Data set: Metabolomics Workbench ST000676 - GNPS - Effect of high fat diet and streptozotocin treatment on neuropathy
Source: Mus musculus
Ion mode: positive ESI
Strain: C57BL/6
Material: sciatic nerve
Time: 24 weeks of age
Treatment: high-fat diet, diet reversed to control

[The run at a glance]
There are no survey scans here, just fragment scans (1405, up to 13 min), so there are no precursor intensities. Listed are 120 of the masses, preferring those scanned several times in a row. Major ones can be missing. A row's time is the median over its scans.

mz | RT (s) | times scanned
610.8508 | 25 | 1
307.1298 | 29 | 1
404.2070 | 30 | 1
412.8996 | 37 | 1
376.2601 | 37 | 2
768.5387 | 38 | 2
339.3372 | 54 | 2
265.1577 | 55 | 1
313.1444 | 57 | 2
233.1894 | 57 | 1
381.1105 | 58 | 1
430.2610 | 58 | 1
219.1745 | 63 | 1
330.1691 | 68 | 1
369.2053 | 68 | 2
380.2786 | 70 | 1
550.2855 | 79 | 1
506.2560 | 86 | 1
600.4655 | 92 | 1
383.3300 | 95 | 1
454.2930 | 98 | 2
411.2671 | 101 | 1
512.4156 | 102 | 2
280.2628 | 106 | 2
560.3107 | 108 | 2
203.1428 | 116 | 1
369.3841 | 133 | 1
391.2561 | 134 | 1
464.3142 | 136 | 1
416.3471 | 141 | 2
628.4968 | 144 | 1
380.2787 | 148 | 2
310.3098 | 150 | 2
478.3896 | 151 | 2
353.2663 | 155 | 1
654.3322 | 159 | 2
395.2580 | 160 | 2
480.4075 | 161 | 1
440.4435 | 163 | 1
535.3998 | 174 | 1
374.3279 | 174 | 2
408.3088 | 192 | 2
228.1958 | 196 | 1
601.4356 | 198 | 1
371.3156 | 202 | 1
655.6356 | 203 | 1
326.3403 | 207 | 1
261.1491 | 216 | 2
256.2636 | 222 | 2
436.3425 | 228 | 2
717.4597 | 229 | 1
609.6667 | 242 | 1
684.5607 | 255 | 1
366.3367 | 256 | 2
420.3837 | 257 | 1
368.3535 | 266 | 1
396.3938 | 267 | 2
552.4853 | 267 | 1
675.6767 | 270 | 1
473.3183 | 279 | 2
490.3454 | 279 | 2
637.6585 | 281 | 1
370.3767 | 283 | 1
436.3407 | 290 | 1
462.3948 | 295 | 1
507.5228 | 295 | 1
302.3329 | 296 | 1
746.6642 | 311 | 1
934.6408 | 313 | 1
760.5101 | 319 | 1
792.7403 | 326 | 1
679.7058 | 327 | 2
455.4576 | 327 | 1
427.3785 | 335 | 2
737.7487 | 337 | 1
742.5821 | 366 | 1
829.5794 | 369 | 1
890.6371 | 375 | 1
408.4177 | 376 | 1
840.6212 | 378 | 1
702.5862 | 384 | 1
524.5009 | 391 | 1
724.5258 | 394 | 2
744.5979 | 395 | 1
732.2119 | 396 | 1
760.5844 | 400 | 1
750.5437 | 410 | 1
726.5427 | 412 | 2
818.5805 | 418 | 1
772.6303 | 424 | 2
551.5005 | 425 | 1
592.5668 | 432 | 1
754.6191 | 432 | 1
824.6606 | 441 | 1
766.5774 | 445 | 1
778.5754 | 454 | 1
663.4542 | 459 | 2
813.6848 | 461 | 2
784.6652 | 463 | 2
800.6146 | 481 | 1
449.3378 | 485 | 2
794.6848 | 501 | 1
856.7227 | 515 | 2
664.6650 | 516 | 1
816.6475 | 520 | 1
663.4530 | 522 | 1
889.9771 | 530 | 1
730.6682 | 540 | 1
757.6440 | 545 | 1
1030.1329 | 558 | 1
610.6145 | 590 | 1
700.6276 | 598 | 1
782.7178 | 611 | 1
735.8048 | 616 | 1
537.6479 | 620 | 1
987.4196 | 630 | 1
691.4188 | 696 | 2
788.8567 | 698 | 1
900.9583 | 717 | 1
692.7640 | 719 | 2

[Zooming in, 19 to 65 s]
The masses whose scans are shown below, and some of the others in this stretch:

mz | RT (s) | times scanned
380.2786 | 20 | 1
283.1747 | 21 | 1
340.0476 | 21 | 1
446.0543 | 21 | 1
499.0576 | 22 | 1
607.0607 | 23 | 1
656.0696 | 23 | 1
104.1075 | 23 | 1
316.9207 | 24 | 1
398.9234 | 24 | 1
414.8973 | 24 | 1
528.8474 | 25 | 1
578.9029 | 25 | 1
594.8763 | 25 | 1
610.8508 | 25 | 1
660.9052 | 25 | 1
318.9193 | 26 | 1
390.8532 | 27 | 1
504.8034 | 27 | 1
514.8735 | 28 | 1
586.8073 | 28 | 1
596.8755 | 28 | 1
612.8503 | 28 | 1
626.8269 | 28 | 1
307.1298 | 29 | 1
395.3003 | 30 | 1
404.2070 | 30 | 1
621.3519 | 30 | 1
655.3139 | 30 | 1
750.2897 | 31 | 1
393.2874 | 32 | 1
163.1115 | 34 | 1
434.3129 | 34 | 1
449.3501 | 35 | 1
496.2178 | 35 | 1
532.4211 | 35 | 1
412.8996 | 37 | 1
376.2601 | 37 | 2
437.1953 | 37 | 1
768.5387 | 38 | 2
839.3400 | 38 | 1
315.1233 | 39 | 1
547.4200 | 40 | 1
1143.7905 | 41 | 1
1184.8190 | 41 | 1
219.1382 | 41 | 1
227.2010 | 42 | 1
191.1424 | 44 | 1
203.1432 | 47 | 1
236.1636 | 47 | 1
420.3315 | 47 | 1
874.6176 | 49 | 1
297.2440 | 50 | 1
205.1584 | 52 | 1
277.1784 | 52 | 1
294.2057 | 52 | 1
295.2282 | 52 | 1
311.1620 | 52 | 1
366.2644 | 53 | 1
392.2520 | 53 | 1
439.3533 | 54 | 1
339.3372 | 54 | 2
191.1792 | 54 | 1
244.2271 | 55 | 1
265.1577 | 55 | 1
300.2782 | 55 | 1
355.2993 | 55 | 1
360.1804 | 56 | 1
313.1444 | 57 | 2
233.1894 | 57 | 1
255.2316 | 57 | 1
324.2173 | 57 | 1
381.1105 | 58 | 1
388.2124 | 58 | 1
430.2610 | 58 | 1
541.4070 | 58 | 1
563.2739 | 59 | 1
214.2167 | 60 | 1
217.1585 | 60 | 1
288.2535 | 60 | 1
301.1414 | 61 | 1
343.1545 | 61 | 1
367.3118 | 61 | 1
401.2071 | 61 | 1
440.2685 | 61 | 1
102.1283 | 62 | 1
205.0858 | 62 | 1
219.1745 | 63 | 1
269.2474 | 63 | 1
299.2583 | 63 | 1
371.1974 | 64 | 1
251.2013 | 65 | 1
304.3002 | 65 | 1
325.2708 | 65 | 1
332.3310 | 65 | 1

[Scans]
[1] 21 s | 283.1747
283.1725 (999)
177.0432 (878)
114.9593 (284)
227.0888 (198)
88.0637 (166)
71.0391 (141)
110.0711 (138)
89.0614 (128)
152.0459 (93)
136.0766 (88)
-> No confident match or formula.

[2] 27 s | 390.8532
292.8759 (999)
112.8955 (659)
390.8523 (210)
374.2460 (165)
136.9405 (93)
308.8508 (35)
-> Likely inorganic or metal-containing ion.

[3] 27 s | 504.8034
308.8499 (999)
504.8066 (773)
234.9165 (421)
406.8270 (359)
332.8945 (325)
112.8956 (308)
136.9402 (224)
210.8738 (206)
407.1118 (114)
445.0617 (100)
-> Likely inorganic or metal-containing ion.

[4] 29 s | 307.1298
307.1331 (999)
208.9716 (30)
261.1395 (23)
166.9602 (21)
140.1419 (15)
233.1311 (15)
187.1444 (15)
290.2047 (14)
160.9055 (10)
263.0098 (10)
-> Neutral losses: C2H2O3 to 233.1311.

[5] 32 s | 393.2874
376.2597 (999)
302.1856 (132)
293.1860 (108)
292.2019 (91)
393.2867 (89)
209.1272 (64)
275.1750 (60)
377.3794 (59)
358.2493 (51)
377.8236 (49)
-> Tentatively CC(C)(C)C(=O)Nc1cc(NC(=O)C(C)(C)C)cc(NC(=O)C(C)(C)C)c1 (C21H33N3O3, [M+NH4]+).
Chance of each structure for C21H33N3O3 [M+NH4]+: CC(C)(C)C(=O)Nc1cc(NC(=O)C(C)(C)C)cc(NC(=O)C(C)(C)C)c1 0.64; N-[3,5-bis(2-methylbutanoylamino)phenyl]-2-methylbutanamide, CCC(C)C(=O)Nc1cc(NC(=O)C(C)CC)cc(NC(=O)C(C)CC)c1 0.05; none of these 0.31
Assigned peaks: 209.1272: C11H17N2O2+ loss of C10H20N2O; 275.1750: C16H23N2O2+ loss of C5H14N2O; 292.2019: C16H26N3O2+ loss of C5H11NO; 293.1860: C16H25N2O3+ loss of C5H12N2; 358.2493: C21H32N3O2+ loss of H2O + NH3; 376.2597: C21H34N3O3+ loss of NH3; 393.2867: C21H37N4O3+ (precursor)

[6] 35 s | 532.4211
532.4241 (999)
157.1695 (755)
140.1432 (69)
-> Small ions: 157.1695 C9H21N2+, 140.1432 C9H18N+.

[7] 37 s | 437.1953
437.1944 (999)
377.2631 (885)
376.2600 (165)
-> Tentative composition C24H30NaO6+. Some main peaks are unassigned, so the spectrum may be mixed.

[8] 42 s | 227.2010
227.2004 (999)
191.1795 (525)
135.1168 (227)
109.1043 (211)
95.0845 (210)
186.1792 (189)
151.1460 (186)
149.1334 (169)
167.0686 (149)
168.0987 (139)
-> Ion formula C14H27O2+; adduct and structure open.

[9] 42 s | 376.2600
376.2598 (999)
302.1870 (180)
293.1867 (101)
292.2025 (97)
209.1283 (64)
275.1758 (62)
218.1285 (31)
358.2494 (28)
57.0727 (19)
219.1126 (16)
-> Elutes with scan 5, and the two masses fit one molecule, C21H33N3O3, as [M+NH4]+ there and [M+H]+ here. The ion is then C21H34N3O3+.
Assigned peaks: 209.1283: C11H17N2O2+ loss of C10H17NO; 218.1285: C12H16N3O+ loss of C9H18O2; 219.1126: C12H15N2O2+ loss of C9H19NO; 275.1758: C16H23N2O2+ loss of C5H11NO; 292.2025: C16H26N3O2+ loss of C5H8O; 293.1867: C16H25N2O3+ loss of C5H9N; 302.1870: C17H24N3O2+ loss of C4H10O; 358.2494: C21H32N3O2+ loss of H2O; 376.2598: C21H34N3O3+ (precursor)

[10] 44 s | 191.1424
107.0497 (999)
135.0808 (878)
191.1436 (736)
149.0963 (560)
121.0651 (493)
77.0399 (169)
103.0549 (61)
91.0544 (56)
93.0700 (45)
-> Ion formula C13H19O+; adduct and structure open.
Assigned peaks: 91.0544: C7H7+ loss of C6H12O; 93.0700: C7H9+ loss of C6H10O; 103.0549: C8H7+ loss of C5H12O; 107.0497: C7H7O+ loss of C6H12; 121.0651: C8H9O+ loss of C5H10; 135.0808: C9H11O+ loss of C4H8; 149.0963: C10H13O+ loss of C3H6; 191.1436: C13H19O+ (precursor)

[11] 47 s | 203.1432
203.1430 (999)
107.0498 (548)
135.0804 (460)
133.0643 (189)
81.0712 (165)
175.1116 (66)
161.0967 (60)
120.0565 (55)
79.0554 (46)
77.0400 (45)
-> Ion formula C14H19O+; adduct and structure open.
Assigned peaks: 79.0554: C6H7+ loss of C8H12O; 107.0498: C7H7O+ loss of C7H12; 120.0565: C8H8O+•; 133.0643: C9H9O+ loss of C5H10; 135.0804: C9H11O+ loss of C5H8; 161.0967: C11H13O+ loss of C3H6; 175.1116: C12H15O+ loss of C2H4; 203.1430: C14H19O+ (precursor)

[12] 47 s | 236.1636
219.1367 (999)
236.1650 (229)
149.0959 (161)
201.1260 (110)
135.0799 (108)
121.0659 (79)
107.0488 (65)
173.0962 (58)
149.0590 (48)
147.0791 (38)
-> Ion formula C14H22NO2+; adduct and structure open.
Assigned peaks: 107.0488: C7H7O+ loss of C7H15NO; 121.0659: C8H9O+ loss of C6H13NO; 135.0799: C9H11O+ loss of C5H11NO; 149.0590: C9H9O2+ loss of C5H13N; 149.0959: C10H13O+ loss of C4H9NO; 173.0962: C12H13O+; 219.1367: C14H19O2+ loss of NH3; 236.1650: C14H22NO2+ (precursor)

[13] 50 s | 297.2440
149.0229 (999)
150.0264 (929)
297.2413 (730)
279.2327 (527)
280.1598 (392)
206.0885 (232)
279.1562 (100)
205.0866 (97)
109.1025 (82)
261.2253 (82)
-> Neutral losses: H2O to 279.2327.

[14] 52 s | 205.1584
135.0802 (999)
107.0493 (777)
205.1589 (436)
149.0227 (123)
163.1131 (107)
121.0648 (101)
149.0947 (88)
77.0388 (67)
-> Ion formula C14H21O+; adduct and structure open.
Assigned peaks: 77.0388: C6H5+ loss of C8H16O; 107.0493: C7H7O+ loss of C7H14; 121.0648: C8H9O+ loss of C6H12; 135.0802: C9H11O+ loss of C5H10; 205.1589: C14H21O+ (precursor)

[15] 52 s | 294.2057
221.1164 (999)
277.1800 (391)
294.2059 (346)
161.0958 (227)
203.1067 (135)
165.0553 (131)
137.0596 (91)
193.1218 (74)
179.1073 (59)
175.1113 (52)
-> Ion formula C17H28NO3+; adduct and structure open.
Assigned peaks: 137.0596: C8H9O2+ loss of C9H19NO; 161.0958: C11H13O+ loss of C6H15NO2; 165.0553: C9H9O3+ loss of C8H19N; 175.1113: C12H15O+ loss of C5H13NO2; 179.1073: C11H15O2+ loss of C6H13NO; 193.1218: C12H17O2+ loss of C5H11NO; 221.1164: C13H17O3+ loss of C4H11N; 277.1800: C17H25O3+ loss of NH3; 294.2059: C17H28NO3+ (precursor)

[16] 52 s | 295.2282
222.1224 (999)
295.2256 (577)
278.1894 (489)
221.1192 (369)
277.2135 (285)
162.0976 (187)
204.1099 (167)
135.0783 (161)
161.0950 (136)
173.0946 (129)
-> No confident match or formula.

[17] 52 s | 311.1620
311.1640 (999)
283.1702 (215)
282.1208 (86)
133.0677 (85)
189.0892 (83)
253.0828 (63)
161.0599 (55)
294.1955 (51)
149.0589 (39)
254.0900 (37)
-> Tentative composition C20H23O3+. A better scan would help confirm this.

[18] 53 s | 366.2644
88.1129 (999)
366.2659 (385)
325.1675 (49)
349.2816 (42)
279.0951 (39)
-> Small ions: 88.1129 C5H14N+. Formula candidates: C21H36NO4+ 0.66.

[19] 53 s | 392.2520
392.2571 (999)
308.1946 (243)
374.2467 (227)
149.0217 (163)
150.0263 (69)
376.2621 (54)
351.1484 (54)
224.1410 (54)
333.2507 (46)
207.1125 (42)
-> Ion C21H34N3O4+, likely [M+H]+ of C21H33N3O4; structure open.
Chance of each structure for C21H33N3O4 [M+H]+: CC(C)(C)C(=O)Nc1cc(NC(=O)C(C)(C)C)c(O)c(NC(=O)C(C)(C)C)c1 (in silico) 0.12; none of these 0.88
Assigned peaks: 207.1125: C11H15N2O2+ loss of C10H19NO2; 374.2467: C21H32N3O3+ loss of H2O; 392.2571: C21H34N3O4+ (precursor)

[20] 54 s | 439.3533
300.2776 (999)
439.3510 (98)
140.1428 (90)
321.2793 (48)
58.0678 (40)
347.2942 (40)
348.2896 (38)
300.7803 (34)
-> Formula candidates: C25H47N2O4+ 0.84. The first would be C25H46N2O4 as [M+H]+. Under C25H47N2O4+: fragments: 347.2942 C23H39O2+, 321.2793 C21H37O2+, 140.1428 C9H18N+.

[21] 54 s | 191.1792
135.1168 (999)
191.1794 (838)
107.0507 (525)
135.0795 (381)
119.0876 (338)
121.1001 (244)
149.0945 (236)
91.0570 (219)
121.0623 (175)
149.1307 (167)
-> Ion formula C14H23+; adduct and structure open. A better scan would help confirm this.

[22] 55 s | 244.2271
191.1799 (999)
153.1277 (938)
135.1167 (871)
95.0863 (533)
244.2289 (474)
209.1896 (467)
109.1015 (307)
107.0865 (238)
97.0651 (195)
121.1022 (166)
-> Ion formula C14H30NO2+; adduct and structure open.
Assigned peaks: 95.0863: C7H11+; 97.0651: C6H9O+; 107.0865: C8H11+; 109.1015: C8H13+; 121.1022: C9H13+; 191.1799: C14H23+ loss of 2 H2O + NH3; 209.1896: C14H25O+ loss of H2O + NH3; 244.2289: C14H30NO2+ (precursor)

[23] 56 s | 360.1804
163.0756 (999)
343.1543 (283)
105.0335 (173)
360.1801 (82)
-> Tentatively Di(propylene glycol) dibenzoate, CC(COCC(C)OC(=O)c1ccccc1)OC(=O)c1ccccc1 or a related isomer (C20H22O5, [M+NH4]+).
Chance of each structure for C20H22O5 [M+NH4]+: Di(propylene glycol) dibenzoate, CC(COCC(C)OC(=O)c1ccccc1)OC(=O)c1ccccc1 0.40; 3-(3-benzoyloxypropoxy)propyl benzoate, O=C(OCCCOCCCOC(=O)c1ccccc1)c1ccccc1 0.08; 2-(2-benzoyloxypropoxy)propyl benzoate, CC(COC(=O)c1ccccc1)OCC(C)OC(=O)c1ccccc1 0.04; 2-(1-benzoyloxypropan-2-yloxy)propyl benzoate, CC(COC(=O)c1ccccc1)OC(C)COC(=O)c1ccccc1 0.03; none of these 0.45
Assigned peaks: 105.0335: C7H5O+; 163.0756: C10H11O2+ loss of C10H15NO3; 343.1543: C20H23O5+ loss of NH3; 360.1801: C20H26NO5+ (precursor)

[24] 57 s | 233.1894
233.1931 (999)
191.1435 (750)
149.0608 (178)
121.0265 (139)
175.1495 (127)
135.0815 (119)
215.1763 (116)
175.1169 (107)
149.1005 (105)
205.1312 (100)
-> Neutral losses: C3H6 to 191.1435. Formula candidates: C16H25O+ 0.75. Under C16H25O+: peaks explained: 191.1435 C13H19O+, 175.1495 C13H19+, 135.0815 C9H11O+.

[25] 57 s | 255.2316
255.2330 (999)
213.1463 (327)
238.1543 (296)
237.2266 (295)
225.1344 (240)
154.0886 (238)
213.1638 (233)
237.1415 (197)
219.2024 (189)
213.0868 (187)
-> Tentative composition C16H31O2+.

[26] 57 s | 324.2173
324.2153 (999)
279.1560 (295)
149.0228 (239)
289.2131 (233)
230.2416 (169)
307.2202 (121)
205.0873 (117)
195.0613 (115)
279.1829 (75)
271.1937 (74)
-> Tentative composition C18H30NO4+. A better scan would help confirm this.

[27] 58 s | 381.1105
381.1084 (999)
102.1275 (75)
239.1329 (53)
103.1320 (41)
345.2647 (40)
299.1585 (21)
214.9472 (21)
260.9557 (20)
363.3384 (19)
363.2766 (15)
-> Elutes with scan 23, and the two masses fit one molecule, C20H22O5, as [M+NH4]+ there and [M+K]+ here. Going by this scan only: Small ions: 102.1275 C6H16N+.

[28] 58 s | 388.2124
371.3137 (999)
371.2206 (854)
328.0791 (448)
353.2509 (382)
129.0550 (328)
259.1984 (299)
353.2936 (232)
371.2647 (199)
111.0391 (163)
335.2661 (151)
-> No confident match or formula.

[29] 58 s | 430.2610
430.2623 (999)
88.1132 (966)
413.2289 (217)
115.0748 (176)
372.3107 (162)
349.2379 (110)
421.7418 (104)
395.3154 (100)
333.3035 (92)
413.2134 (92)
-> Small ions: 88.1132 C5H14N+.

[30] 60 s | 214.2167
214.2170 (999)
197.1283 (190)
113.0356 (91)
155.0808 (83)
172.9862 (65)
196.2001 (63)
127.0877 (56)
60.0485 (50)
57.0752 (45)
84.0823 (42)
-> Tentative composition C13H28NO+. The call may need more than this one scan.

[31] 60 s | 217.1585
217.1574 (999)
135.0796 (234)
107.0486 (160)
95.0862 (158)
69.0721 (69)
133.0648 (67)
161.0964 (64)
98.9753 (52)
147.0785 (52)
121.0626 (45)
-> Ion formula C15H21O+; adduct and structure open.
Assigned peaks: 95.0862: C7H11+ loss of C8H10O; 107.0486: C7H7O+ loss of C8H14; 133.0648: C9H9O+ loss of C6H12; 135.0796: C9H11O+ loss of C6H10; 161.0964: C11H13O+ loss of C4H8; 217.1574: C15H21O+ (precursor)

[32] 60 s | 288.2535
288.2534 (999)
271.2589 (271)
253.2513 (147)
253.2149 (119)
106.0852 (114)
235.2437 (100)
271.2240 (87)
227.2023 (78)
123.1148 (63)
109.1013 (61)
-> Ion formula C16H34NO3+; adduct and structure open.

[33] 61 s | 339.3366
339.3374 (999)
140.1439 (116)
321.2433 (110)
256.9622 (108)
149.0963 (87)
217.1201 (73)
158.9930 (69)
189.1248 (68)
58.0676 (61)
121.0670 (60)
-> Small ions: 140.1439 C9H18N+.

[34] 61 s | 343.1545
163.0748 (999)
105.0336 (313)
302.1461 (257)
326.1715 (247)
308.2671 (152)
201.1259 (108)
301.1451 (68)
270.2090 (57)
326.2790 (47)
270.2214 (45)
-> Likely Di(propylene glycol) dibenzoate, CC(COCC(C)OC(=O)c1ccccc1)OC(=O)c1ccccc1 or a close isomer (C20H22O5, [M+H]+). A better scan would help confirm this.
Chance of each structure for C20H22O5 [M+H]+: Di(propylene glycol) dibenzoate, CC(COCC(C)OC(=O)c1ccccc1)OC(=O)c1ccccc1 0.42; 2-(2-benzoyloxypropoxy)propyl benzoate, CC(COC(=O)c1ccccc1)OCC(C)OC(=O)c1ccccc1 0.06; 3-(3-benzoyloxypropoxy)propyl benzoate, O=C(OCCCOCCCOC(=O)c1ccccc1)c1ccccc1 0.05; none of these 0.47
Assigned peaks: 105.0336: C7H5O+; 163.0748: C10H11O2+ loss of C10H12O3; 301.1451: C18H21O4+ loss of C2H2O

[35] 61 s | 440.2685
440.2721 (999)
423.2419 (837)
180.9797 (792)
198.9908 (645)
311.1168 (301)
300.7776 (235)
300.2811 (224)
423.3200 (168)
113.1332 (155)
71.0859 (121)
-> Neutral losses: NH3 to 423.2419. Small ions: 113.1332 C8H17+, 71.0859 C5H11+.

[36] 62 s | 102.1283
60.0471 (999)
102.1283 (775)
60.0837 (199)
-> Tentative composition C6H16N+.

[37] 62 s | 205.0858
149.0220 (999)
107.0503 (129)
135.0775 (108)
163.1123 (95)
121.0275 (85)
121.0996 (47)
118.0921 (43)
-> Ion formula C12H13O3+; adduct and structure open. A better scan would help confirm this.

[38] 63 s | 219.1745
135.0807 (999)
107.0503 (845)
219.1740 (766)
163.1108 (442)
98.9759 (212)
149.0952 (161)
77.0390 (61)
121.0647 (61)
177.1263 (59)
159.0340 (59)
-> Ion formula C15H23O+; adduct and structure open.
Assigned peaks: 77.0390: C6H5+ loss of C9H18O; 107.0503: C7H7O+ loss of C8H16; 121.0647: C8H9O+ loss of C7H14; 135.0807: C9H11O+ loss of C6H12; 149.0952: C10H13O+ loss of C5H10; 163.1108: C11H15O+ loss of C4H8; 219.1740: C15H23O+ (precursor)

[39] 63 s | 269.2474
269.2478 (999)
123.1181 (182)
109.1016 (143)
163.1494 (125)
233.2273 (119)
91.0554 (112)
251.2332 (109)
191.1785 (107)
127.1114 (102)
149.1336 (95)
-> Tentative composition C17H33O2+. A better scan would help confirm this.

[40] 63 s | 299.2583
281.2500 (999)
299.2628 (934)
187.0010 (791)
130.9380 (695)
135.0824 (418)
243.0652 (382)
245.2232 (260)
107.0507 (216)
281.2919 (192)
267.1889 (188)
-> Not annotated.

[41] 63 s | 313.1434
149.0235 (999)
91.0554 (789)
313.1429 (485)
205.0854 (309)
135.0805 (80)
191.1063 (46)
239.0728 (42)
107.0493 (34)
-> Ion formula C19H21O4+; adduct and structure open.
Assigned peaks: 91.0554: C7H7+; 135.0805: C9H11O+ loss of C10H10O3; 149.0235: C8H5O3+ loss of C11H16O; 191.1063: C12H15O2+ loss of C7H6O2; 205.0854: C12H13O3+ loss of C7H8O; 313.1429: C19H21O4+ (precursor)

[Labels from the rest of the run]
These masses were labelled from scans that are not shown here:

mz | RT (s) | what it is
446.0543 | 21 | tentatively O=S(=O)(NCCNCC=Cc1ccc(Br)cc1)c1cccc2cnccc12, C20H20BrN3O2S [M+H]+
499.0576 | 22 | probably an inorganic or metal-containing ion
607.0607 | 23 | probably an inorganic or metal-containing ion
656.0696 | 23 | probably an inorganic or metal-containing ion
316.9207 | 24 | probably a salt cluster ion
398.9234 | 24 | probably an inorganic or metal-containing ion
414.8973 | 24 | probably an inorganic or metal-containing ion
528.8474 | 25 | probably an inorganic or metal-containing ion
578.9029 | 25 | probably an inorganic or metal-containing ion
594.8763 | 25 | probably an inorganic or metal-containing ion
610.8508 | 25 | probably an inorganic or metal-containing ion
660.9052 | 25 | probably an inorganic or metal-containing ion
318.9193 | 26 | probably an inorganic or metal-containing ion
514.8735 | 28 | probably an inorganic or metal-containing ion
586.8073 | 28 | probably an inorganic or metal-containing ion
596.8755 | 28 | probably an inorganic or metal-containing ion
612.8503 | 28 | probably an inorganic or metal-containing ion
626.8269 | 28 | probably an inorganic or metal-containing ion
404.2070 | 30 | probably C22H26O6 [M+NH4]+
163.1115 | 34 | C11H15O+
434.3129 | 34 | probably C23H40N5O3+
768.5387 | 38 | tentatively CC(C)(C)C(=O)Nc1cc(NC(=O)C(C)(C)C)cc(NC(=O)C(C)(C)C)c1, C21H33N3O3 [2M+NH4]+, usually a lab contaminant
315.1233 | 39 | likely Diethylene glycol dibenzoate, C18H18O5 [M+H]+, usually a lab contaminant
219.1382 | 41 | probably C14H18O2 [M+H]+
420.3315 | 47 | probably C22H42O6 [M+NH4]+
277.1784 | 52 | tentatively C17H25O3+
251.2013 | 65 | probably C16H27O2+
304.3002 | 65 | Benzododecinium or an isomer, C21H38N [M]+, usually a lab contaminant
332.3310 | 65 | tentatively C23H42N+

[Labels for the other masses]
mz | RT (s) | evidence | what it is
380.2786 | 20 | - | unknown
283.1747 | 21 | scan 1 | unknown
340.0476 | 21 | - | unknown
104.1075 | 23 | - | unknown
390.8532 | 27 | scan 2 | probably an inorganic or metal-containing ion
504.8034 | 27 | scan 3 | probably an inorganic or metal-containing ion
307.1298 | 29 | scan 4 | unknown
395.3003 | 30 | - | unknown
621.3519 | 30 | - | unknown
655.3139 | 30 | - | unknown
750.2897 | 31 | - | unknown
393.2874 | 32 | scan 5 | tentatively CC(C)(C)C(=O)Nc1cc(NC(=O)C(C)(C)C)cc(NC(=O)C(C)(C)C)c1, C21H33N3O3 [M+NH4]+, usually a lab contaminant
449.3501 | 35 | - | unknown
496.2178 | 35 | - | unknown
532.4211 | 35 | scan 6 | unknown
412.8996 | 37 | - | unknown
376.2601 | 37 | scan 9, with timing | probably [M+H]+ of the molecule that gives 393.2874 (C21H33N3O3), usually a lab contaminant
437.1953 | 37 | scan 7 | tentatively C24H30NaO6+ (the spectrum may be mixed)
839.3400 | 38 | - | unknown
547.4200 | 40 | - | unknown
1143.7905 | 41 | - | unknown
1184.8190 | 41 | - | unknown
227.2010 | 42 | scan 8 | probably C14H27O2+
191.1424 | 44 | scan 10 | C13H19O+
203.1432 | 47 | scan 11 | C14H19O+
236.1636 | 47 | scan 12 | C14H22NO2+
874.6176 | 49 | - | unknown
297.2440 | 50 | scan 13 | unknown
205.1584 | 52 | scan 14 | C14H21O+
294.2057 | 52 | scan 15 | C17H28NO3+
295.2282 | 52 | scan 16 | unknown
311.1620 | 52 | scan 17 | tentatively C20H23O3+
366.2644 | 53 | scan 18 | unknown
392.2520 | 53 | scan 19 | probably C21H33N3O4 [M+H]+
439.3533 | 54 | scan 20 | unknown
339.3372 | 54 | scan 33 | unknown
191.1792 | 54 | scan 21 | probably C14H23+
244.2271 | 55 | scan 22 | C14H30NO2+
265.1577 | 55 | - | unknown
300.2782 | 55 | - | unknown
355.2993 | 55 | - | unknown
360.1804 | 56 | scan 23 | tentatively Di(propylene glycol) dibenzoate or an isomer, C20H22O5 [M+NH4]+, usually a lab contaminant
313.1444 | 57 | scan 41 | C19H21O4+
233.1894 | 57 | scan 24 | unknown
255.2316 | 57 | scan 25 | tentatively C16H31O2+
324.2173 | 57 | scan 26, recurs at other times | tentatively C18H30NO4+ (perhaps background, or a peak's tail)
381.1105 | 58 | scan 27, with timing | probably [M+K]+ of the molecule that gives 343.1545 (likely Di(propylene glycol) dibenzoate or an isomer), usually a lab contaminant
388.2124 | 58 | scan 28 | unknown
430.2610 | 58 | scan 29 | unknown
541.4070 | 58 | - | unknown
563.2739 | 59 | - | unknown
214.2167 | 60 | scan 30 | tentatively C13H28NO+
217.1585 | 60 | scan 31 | C15H21O+
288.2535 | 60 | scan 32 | probably C16H34NO3+
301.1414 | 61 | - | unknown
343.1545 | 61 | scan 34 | likely Di(propylene glycol) dibenzoate or an isomer, C20H22O5 [M+H]+, usually a lab contaminant
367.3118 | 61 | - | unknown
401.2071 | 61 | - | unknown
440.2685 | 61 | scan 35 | unknown
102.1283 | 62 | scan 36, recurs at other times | tentatively C6H16N+ (perhaps background, or a peak's tail)
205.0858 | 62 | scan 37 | probably C12H13O3+
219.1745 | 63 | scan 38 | C15H23O+
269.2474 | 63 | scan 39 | tentatively C17H33O2+
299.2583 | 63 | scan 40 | unknown
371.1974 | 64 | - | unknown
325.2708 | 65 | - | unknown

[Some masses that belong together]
- At 32 s, 2 masses probably come from one molecule, tentatively CC(C)(C)C(=O)Nc1cc(NC(=O)C(C)(C)C)cc(NC(=O)C(C)(C)C)c1 (C21H33N3O3), usually a lab contaminant: 393.2874 [M+NH4]+ and 376.2601 [M+H]+.
- At 61 s, 2 masses probably come from one molecule, likely Di(propylene glycol) dibenzoate or an isomer (C20H22O5), usually a lab contaminant: 343.1545 [M+H]+ and 381.1105 [M+K]+.